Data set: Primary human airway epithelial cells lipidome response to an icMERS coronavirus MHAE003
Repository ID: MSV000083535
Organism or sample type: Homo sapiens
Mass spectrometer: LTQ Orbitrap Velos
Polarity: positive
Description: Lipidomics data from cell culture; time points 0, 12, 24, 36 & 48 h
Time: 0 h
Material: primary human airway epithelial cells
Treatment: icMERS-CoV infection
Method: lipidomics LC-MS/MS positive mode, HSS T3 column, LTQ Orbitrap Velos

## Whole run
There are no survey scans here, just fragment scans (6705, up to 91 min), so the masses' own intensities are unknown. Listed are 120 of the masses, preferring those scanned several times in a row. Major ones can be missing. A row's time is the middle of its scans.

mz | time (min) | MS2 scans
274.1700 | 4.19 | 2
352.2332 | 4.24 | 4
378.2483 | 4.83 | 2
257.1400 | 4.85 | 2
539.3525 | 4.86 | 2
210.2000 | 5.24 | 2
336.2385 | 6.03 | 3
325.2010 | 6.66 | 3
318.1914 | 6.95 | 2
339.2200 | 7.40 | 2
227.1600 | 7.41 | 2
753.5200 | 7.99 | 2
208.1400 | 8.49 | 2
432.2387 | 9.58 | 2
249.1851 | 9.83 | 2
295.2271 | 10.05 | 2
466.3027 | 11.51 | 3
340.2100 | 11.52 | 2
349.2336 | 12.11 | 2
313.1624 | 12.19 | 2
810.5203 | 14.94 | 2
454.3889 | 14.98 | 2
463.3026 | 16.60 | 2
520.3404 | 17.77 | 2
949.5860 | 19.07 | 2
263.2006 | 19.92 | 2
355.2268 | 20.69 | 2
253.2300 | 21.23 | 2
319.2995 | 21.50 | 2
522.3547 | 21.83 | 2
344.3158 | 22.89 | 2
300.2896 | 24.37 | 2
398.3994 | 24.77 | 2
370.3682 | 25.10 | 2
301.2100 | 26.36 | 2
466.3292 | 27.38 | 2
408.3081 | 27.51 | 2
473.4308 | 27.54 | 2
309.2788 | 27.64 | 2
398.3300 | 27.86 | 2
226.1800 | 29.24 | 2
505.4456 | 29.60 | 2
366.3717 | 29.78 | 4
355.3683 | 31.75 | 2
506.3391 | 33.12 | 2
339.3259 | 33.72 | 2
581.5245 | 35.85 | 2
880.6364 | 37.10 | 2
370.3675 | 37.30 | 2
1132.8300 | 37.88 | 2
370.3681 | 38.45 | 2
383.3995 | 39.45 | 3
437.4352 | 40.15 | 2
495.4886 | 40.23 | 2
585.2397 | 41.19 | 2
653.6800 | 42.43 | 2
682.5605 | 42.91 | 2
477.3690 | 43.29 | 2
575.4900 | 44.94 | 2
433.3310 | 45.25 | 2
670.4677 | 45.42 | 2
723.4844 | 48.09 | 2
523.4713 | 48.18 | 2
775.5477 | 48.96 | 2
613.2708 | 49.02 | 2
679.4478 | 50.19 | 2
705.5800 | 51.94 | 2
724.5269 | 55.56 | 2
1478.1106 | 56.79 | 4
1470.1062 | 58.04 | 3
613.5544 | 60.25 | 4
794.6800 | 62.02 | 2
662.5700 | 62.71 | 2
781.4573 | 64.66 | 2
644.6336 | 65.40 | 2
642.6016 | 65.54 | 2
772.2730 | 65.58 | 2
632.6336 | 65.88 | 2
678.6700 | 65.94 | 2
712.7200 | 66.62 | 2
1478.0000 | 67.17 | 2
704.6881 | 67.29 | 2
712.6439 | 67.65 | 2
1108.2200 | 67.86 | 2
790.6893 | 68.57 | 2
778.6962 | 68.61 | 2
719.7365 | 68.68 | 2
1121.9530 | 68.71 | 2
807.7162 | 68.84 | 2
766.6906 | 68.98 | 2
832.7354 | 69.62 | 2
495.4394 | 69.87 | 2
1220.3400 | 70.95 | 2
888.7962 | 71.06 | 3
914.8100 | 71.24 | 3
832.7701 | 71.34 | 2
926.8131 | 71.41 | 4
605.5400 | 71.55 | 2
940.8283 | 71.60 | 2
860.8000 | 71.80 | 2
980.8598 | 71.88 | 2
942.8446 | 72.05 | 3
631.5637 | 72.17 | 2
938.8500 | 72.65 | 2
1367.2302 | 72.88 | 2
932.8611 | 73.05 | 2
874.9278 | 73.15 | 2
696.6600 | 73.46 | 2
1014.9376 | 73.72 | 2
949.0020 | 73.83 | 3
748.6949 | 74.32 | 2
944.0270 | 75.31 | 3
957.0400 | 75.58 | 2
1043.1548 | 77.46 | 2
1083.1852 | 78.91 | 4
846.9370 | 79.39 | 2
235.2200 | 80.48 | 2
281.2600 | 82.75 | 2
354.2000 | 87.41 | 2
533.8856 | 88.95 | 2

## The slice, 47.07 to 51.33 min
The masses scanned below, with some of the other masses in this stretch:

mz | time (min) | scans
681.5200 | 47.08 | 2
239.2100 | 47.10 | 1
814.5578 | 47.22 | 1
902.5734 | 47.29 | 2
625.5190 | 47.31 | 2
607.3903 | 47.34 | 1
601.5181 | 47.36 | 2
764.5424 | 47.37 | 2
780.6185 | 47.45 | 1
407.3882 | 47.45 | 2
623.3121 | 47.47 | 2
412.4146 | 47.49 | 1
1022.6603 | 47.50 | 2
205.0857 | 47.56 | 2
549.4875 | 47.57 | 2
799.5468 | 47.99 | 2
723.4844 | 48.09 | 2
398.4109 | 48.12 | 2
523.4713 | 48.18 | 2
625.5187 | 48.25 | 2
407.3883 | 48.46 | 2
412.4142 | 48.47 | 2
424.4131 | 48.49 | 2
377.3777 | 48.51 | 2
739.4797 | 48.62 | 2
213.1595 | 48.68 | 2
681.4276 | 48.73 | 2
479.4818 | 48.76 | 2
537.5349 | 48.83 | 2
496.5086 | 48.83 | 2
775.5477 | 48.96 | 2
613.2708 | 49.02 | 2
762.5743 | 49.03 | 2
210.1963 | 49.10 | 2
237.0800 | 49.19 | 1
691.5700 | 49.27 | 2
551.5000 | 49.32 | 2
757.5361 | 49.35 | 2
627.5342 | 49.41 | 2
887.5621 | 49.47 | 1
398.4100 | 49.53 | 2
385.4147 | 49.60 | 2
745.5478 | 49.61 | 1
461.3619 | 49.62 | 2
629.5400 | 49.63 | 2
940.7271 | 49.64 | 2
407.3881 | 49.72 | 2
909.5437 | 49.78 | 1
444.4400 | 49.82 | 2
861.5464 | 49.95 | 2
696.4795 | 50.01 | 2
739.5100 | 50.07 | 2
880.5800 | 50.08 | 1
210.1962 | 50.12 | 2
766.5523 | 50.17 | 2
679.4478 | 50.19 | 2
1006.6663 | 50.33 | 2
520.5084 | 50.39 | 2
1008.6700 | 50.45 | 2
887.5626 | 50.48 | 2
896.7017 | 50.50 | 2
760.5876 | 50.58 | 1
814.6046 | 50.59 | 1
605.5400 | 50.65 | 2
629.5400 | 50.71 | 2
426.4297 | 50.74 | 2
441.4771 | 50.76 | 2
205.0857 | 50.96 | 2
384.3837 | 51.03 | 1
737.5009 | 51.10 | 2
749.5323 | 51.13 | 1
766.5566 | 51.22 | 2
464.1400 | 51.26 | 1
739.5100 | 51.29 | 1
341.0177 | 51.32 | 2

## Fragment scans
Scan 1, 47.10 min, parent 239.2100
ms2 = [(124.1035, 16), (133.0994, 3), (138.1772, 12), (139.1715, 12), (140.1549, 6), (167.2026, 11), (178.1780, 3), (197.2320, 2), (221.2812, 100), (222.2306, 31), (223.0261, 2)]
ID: Ion formula probably C14H27N2O+. A better scan would help confirm this. Some main peaks are unassigned, so the spectrum may be mixed.

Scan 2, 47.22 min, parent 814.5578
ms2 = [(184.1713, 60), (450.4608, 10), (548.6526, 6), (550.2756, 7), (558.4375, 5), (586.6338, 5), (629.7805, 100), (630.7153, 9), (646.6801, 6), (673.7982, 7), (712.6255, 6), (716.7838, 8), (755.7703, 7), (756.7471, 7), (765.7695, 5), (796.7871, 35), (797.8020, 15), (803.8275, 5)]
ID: Ion formula probably C44H81NO10P+. Another ion of the same compound would help confirm this. Some main peaks are unassigned, so the spectrum may be mixed.

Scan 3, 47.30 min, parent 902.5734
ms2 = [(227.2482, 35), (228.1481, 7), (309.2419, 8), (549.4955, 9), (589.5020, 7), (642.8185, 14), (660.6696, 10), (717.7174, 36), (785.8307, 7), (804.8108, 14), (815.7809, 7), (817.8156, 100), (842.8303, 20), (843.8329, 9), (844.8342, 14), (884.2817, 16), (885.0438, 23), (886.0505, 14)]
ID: Ion formula probably C47H85NO13P+. Some main peaks are unassigned, so the spectrum may be mixed.

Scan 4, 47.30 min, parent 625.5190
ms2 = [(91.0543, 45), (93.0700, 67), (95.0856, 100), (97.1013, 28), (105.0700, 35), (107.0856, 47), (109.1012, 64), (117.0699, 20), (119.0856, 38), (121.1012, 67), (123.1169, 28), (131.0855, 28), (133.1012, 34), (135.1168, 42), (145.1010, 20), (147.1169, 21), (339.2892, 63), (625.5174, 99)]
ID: Likely formula C41H70O5 ([M+H-H2O]+, ion C41H69O4+). Confidence 0.97.
Peaks:
  91.0543 = C7H7+
  93.0700 = C7H9+
  95.0856 = C7H11+
  97.1013 = C7H13+
  105.0700 = C8H9+
  107.0856 = C8H11+
  109.1012 = C8H13+
  117.0699 = C9H9+
  119.0856 = C9H11+
  121.1012 = C9H13+
  123.1169 = C9H15+
  131.0855 = C10H11+
  133.1012 = C10H13+
  135.1168 = C10H15+
  145.1010 = C11H13+
  147.1169 = C11H15+
  339.2892 = C21H39O3+
  625.5174 = C41H69O4+ precursor

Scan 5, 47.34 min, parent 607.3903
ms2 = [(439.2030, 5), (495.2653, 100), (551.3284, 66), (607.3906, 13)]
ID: Likely formula C38H55O4P ([M+H]+, ion C38H56O4P+). Confidence 0.87.
Peaks:
  439.2030 = C26H32O4P+ (C12H24 lost)
  495.2653 = C30H40O4P+ (C8H16 lost)
  551.3284 = C34H48O4P+ (C4H8 lost)
  607.3906 = C38H56O4P+ precursor
Ranked candidates for C38H55O4P [M+H]+:
  CC(C)(C)c1ccc(OP(=O)(Oc2ccc(C(C)(C)C)cc2C(C)(C)C)Oc2ccc(C(C)(C)C)cc2C(C)(C)C)cc1 (in silico) (17%)
  (2-tert-butylphenyl) bis(2,4-ditert-butylphenyl) phosphate, CC(C)(C)c1ccc(OP(=O)(Oc2ccccc2C(C)(C)C)Oc2ccc(C(C)(C)C)cc2C(C)(C)C)c(C(C)(C)C)c1 (3%)
  none of these (80%)

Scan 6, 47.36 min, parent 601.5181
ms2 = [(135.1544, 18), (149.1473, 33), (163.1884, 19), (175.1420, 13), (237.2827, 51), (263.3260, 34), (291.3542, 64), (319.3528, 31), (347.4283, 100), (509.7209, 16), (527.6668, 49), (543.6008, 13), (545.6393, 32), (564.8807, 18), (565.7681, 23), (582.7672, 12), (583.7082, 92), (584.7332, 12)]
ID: Ion formula probably C39H69O4+. A better scan would help confirm this.

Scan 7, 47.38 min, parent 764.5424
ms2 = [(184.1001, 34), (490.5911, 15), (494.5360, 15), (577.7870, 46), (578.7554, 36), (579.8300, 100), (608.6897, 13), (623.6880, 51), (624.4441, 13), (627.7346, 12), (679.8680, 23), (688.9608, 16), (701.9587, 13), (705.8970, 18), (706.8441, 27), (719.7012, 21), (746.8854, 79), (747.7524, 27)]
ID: Ion formula probably C40H79NO10P+. Some main peaks are unassigned, so the spectrum may be mixed.

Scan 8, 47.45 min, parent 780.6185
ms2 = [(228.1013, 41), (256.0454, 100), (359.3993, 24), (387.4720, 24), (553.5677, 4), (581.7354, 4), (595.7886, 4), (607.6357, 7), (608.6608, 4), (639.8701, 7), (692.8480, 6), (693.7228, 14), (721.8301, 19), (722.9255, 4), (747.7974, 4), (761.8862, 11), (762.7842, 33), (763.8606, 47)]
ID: Ion formula probably C42H86NO11+. A better scan would help confirm this. Some main peaks are unassigned, so the spectrum may be mixed.

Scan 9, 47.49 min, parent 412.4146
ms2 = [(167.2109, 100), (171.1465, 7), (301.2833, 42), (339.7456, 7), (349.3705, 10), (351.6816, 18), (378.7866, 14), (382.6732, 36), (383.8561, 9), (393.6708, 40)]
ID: Ion formula probably C26H54NO2+. A better scan would help confirm this. Some main peaks are unassigned, so the spectrum may be mixed.

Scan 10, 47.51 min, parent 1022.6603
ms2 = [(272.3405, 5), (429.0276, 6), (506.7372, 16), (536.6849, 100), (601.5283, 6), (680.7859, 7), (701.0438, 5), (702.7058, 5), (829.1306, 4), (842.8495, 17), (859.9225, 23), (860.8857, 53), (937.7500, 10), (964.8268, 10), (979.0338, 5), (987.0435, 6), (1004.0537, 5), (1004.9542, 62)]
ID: Ion formula probably C52H96NO18+. A better scan would help confirm this.

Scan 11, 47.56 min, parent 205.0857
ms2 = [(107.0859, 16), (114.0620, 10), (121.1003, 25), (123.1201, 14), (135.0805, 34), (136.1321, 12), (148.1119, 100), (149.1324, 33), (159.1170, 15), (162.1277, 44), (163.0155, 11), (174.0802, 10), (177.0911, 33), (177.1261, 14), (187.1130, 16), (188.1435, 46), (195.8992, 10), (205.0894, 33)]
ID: Ion formula probably C12H13O3+. This spectrum alone may not be enough to confirm it.

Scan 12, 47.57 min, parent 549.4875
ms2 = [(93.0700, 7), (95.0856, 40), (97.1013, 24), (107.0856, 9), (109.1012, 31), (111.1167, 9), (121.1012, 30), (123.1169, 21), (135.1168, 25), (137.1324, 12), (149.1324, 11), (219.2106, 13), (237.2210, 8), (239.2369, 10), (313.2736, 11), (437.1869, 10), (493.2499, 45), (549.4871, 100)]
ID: Ion formula C35H65O4+; adduct and structure open. Confidence 0.99. Likely class: Glycerolipids.
Peaks:
  93.0700 = C7H9+
  95.0856 = C7H11+
  97.1013 = C7H13+
  107.0856 = C8H11+
  109.1012 = C8H13+
  111.1167 = C8H15+
  121.1012 = C9H13+
  123.1169 = C9H15+
  135.1168 = C10H15+
  137.1324 = C10H17+
  149.1324 = C11H17+
  219.2106 = C16H27+
  237.2210 = C16H29O+
  239.2369 = C16H31O+
  313.2736 = C19H37O3+
  549.4871 = C35H65O4+ precursor

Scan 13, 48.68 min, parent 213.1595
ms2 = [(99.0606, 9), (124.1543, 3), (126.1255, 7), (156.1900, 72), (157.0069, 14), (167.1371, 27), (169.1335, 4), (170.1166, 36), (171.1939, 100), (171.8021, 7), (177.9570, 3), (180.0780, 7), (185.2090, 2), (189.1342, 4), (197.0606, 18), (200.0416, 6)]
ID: Ion formula C11H21N2O2+; adduct and structure open. A better scan would help confirm this. Some main peaks are unassigned, so the spectrum may be mixed.

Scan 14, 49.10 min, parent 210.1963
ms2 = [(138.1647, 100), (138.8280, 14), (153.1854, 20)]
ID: Ion formula C12H24N3+; adduct and structure open. A better scan would help confirm this. Some main peaks are unassigned, so the spectrum may be mixed.

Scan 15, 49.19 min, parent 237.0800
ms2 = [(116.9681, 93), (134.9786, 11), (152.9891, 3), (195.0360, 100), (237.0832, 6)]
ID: Reads as inorganic or metal-containing ion. Confidence 0.93.

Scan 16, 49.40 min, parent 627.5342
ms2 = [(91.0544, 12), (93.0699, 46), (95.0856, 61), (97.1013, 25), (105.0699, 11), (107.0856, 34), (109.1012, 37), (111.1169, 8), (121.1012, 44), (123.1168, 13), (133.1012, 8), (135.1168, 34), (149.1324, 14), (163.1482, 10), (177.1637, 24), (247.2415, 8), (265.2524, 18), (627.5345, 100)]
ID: Likely formula C41H72O5 ([M+H-H2O]+, ion C41H71O4+). Confidence 0.99. Likely class: Glycerolipids.
Peaks:
  91.0544 = C7H7+
  93.0699 = C7H9+
  95.0856 = C7H11+
  97.1013 = C7H13+
  105.0699 = C8H9+
  107.0856 = C8H11+
  109.1012 = C8H13+
  111.1169 = C8H15+
  121.1012 = C9H13+
  123.1168 = C9H15+
  133.1012 = C10H13+
  135.1168 = C10H15+
  149.1324 = C11H17+
  163.1482 = C12H19+
  177.1637 = C13H21+
  247.2415 = C18H31+
  265.2524 = C18H33O+
  627.5345 = C41H71O4+ precursor

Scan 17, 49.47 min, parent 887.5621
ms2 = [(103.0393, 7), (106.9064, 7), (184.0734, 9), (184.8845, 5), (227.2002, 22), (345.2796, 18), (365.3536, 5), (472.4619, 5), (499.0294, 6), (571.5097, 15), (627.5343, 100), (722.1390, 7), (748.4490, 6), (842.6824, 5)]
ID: Likely formula C47H83O13P ([M+H]+, ion C47H84O13P+). Confidence 0.93.
Peaks:
  103.0393 = C4H7O3+
  227.2002 = C14H27O2+
  345.2796 = C23H37O2+
  571.5097 = C38H67O3+
  627.5343 = C41H71O4+

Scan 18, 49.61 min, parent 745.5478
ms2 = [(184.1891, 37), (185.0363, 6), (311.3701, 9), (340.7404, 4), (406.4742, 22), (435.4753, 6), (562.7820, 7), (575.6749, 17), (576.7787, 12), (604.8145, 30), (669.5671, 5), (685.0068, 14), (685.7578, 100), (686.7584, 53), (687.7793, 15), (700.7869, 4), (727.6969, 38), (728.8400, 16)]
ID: Ion formula probably C40H78N2O8P+. Some main peaks are unassigned, so the spectrum may be mixed.

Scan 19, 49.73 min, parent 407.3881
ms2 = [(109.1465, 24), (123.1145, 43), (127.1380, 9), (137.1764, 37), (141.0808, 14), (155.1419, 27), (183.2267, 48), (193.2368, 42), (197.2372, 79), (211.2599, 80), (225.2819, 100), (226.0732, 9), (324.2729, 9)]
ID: Ion formula C27H51O2+; adduct and structure open. A better scan would help confirm this. Some main peaks are unassigned, so the spectrum may be mixed.

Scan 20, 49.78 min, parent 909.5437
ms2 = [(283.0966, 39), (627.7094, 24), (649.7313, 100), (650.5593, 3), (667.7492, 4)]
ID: Ion formula probably C47H83NaO13P+. Another ion of the same compound would help confirm this. Some main peaks are unassigned, so the spectrum may be mixed.

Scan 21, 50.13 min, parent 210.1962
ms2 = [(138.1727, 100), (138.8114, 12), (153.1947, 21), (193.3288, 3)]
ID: Ion formula C12H24N3+; adduct and structure open. A better scan would help confirm this. Some main peaks are unassigned, so the spectrum may be mixed.

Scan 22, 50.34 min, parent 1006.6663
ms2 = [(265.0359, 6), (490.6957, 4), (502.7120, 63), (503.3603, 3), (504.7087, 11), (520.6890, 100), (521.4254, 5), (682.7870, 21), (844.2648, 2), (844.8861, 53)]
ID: Ion formula C52H96NO17+; adduct and structure open. A better scan would help confirm this. Some main peaks are unassigned, so the spectrum may be mixed.

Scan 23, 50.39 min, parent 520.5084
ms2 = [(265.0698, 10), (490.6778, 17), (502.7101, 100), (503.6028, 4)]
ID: Ion formula C34H66NO2+; adduct and structure open. A better scan would help confirm this. Some main peaks are unassigned, so the spectrum may be mixed.

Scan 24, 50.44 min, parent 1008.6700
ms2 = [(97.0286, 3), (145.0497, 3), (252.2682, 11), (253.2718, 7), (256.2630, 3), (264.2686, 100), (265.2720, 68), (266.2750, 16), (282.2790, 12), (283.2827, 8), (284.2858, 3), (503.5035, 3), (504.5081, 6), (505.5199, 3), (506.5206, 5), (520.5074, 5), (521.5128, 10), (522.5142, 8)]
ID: Ion formula probably C52H96NO17+. The selected precursor is its M+2 isotope peak. Confidence 0.72.

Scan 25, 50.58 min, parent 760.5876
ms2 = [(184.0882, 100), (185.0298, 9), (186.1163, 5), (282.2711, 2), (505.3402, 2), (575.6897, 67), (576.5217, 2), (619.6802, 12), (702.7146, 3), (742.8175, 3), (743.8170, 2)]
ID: A weak lead: PC 34:1, C42H82NO8P, [M+H]+. Confidence 0.70.

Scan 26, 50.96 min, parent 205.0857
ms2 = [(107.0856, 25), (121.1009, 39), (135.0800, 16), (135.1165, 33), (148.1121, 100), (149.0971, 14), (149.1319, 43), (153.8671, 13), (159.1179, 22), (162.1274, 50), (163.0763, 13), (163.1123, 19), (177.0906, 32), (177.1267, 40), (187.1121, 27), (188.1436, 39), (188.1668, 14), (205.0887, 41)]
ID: Ion formula probably C12H13O3+. This spectrum alone may not be enough to confirm it.

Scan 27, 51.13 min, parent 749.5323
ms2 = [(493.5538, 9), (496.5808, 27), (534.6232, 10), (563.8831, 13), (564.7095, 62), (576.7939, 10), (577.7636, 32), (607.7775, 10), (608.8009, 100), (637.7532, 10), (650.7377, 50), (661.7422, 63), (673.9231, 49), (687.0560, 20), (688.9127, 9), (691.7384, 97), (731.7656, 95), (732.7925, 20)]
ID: Ion formula probably C40H78O10P+. Another ion of the same compound would help confirm this. Some main peaks are unassigned, so the spectrum may be mixed.

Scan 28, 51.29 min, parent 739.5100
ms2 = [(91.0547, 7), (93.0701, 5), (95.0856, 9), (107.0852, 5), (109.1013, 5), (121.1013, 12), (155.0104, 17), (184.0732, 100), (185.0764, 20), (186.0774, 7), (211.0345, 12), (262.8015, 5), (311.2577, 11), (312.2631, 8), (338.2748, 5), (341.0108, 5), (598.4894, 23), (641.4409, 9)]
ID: Mass differences fit C2H8NO4P to 598.4894. Low-mass fragments fit 121.1013 C9H13+, 109.1013 C8H13+, 95.0856 C7H11+, 93.0701 C7H9+, 91.0547 C7H7+.

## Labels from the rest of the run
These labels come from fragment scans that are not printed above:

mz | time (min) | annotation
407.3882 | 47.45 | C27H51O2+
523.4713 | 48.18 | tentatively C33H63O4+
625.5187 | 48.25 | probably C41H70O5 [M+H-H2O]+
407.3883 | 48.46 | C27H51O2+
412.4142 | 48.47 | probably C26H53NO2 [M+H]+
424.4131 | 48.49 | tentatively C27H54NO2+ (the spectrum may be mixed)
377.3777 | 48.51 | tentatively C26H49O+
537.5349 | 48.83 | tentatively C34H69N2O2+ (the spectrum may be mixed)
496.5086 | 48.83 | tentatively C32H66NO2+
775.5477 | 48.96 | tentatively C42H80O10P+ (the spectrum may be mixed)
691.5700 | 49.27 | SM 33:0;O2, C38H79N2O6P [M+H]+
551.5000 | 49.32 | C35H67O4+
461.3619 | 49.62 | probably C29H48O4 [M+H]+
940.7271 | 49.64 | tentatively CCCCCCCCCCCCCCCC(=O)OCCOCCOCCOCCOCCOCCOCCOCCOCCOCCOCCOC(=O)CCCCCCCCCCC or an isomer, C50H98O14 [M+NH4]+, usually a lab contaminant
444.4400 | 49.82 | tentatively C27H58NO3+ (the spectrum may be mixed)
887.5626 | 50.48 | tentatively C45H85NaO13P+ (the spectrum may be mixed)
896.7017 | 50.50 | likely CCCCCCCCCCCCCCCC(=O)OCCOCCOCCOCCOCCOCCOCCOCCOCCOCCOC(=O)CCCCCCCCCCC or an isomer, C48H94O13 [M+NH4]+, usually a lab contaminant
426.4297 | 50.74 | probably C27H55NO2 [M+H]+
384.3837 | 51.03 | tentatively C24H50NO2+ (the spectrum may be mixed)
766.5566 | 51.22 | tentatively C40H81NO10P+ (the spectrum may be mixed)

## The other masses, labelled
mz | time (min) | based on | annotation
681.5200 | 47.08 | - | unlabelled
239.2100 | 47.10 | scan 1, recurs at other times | tentatively C14H27N2O+ (the spectrum may be mixed) (perhaps background, or a peak's tail)
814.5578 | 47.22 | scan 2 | tentatively C44H81NO10P+ (the spectrum may be mixed)
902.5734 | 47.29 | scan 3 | tentatively C47H85NO13P+ (the spectrum may be mixed)
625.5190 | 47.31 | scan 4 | probably C41H70O5 [M+H-H2O]+
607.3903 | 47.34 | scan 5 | probably C38H55O4P [M+H]+
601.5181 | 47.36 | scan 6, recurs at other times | tentatively C39H69O4+ (perhaps background, or a peak's tail)
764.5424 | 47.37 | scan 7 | tentatively C40H79NO10P+ (the spectrum may be mixed)
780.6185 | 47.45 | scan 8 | tentatively C42H86NO11+ (the spectrum may be mixed)
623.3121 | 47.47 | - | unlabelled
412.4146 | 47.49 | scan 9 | tentatively C26H54NO2+ (the spectrum may be mixed)
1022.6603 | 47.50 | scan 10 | tentatively C52H96NO18+
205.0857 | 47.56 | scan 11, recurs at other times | tentatively C12H13O3+ (perhaps background, or a peak's tail)
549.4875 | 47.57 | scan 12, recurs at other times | C35H65O4+ (perhaps background, or a peak's tail)
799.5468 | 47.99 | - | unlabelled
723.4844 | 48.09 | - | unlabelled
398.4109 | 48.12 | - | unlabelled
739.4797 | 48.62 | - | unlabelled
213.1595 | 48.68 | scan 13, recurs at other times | probably C11H21N2O2+ (the spectrum may be mixed) (perhaps background, or a peak's tail)
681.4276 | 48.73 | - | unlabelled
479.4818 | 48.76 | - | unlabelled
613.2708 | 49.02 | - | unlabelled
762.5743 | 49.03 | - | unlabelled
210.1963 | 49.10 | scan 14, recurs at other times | probably C12H24N3+ (the spectrum may be mixed) (perhaps background, or a peak's tail)
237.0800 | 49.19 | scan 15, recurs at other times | probably an inorganic or metal-containing ion (perhaps background, or a peak's tail)
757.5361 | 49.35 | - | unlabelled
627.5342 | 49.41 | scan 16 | probably C41H72O5 [M+H-H2O]+
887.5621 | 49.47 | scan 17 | probably C47H83O13P [M+H]+
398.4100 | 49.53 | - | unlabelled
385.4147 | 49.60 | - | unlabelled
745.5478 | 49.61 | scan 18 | tentatively C40H78N2O8P+ (the spectrum may be mixed)
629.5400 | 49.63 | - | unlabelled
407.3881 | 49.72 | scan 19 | probably C27H51O2+ (the spectrum may be mixed)
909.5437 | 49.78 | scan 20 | tentatively C47H83NaO13P+ (the spectrum may be mixed)
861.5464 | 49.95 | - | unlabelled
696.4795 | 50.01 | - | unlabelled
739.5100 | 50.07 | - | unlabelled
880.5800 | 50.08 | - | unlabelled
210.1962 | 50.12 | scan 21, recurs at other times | probably C12H24N3+ (the spectrum may be mixed) (perhaps background, or a peak's tail)
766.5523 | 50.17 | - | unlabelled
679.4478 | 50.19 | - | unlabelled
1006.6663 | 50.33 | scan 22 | probably C52H96NO17+ (the spectrum may be mixed)
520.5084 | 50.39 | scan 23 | probably C34H66NO2+ (the spectrum may be mixed)
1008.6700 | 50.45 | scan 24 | perhaps an isotope peak of C52H96NO17+
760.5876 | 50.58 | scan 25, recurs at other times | tentatively PC 34:1, C42H82NO8P [M+H]+ (perhaps background, or a peak's tail)
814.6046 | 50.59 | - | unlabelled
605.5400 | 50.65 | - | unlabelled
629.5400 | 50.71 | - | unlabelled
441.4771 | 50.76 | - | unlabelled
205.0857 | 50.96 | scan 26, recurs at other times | tentatively C12H13O3+ (perhaps background, or a peak's tail)
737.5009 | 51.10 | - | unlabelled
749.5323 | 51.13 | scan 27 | tentatively C40H78O10P+ (the spectrum may be mixed)
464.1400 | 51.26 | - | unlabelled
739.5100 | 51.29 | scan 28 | unlabelled
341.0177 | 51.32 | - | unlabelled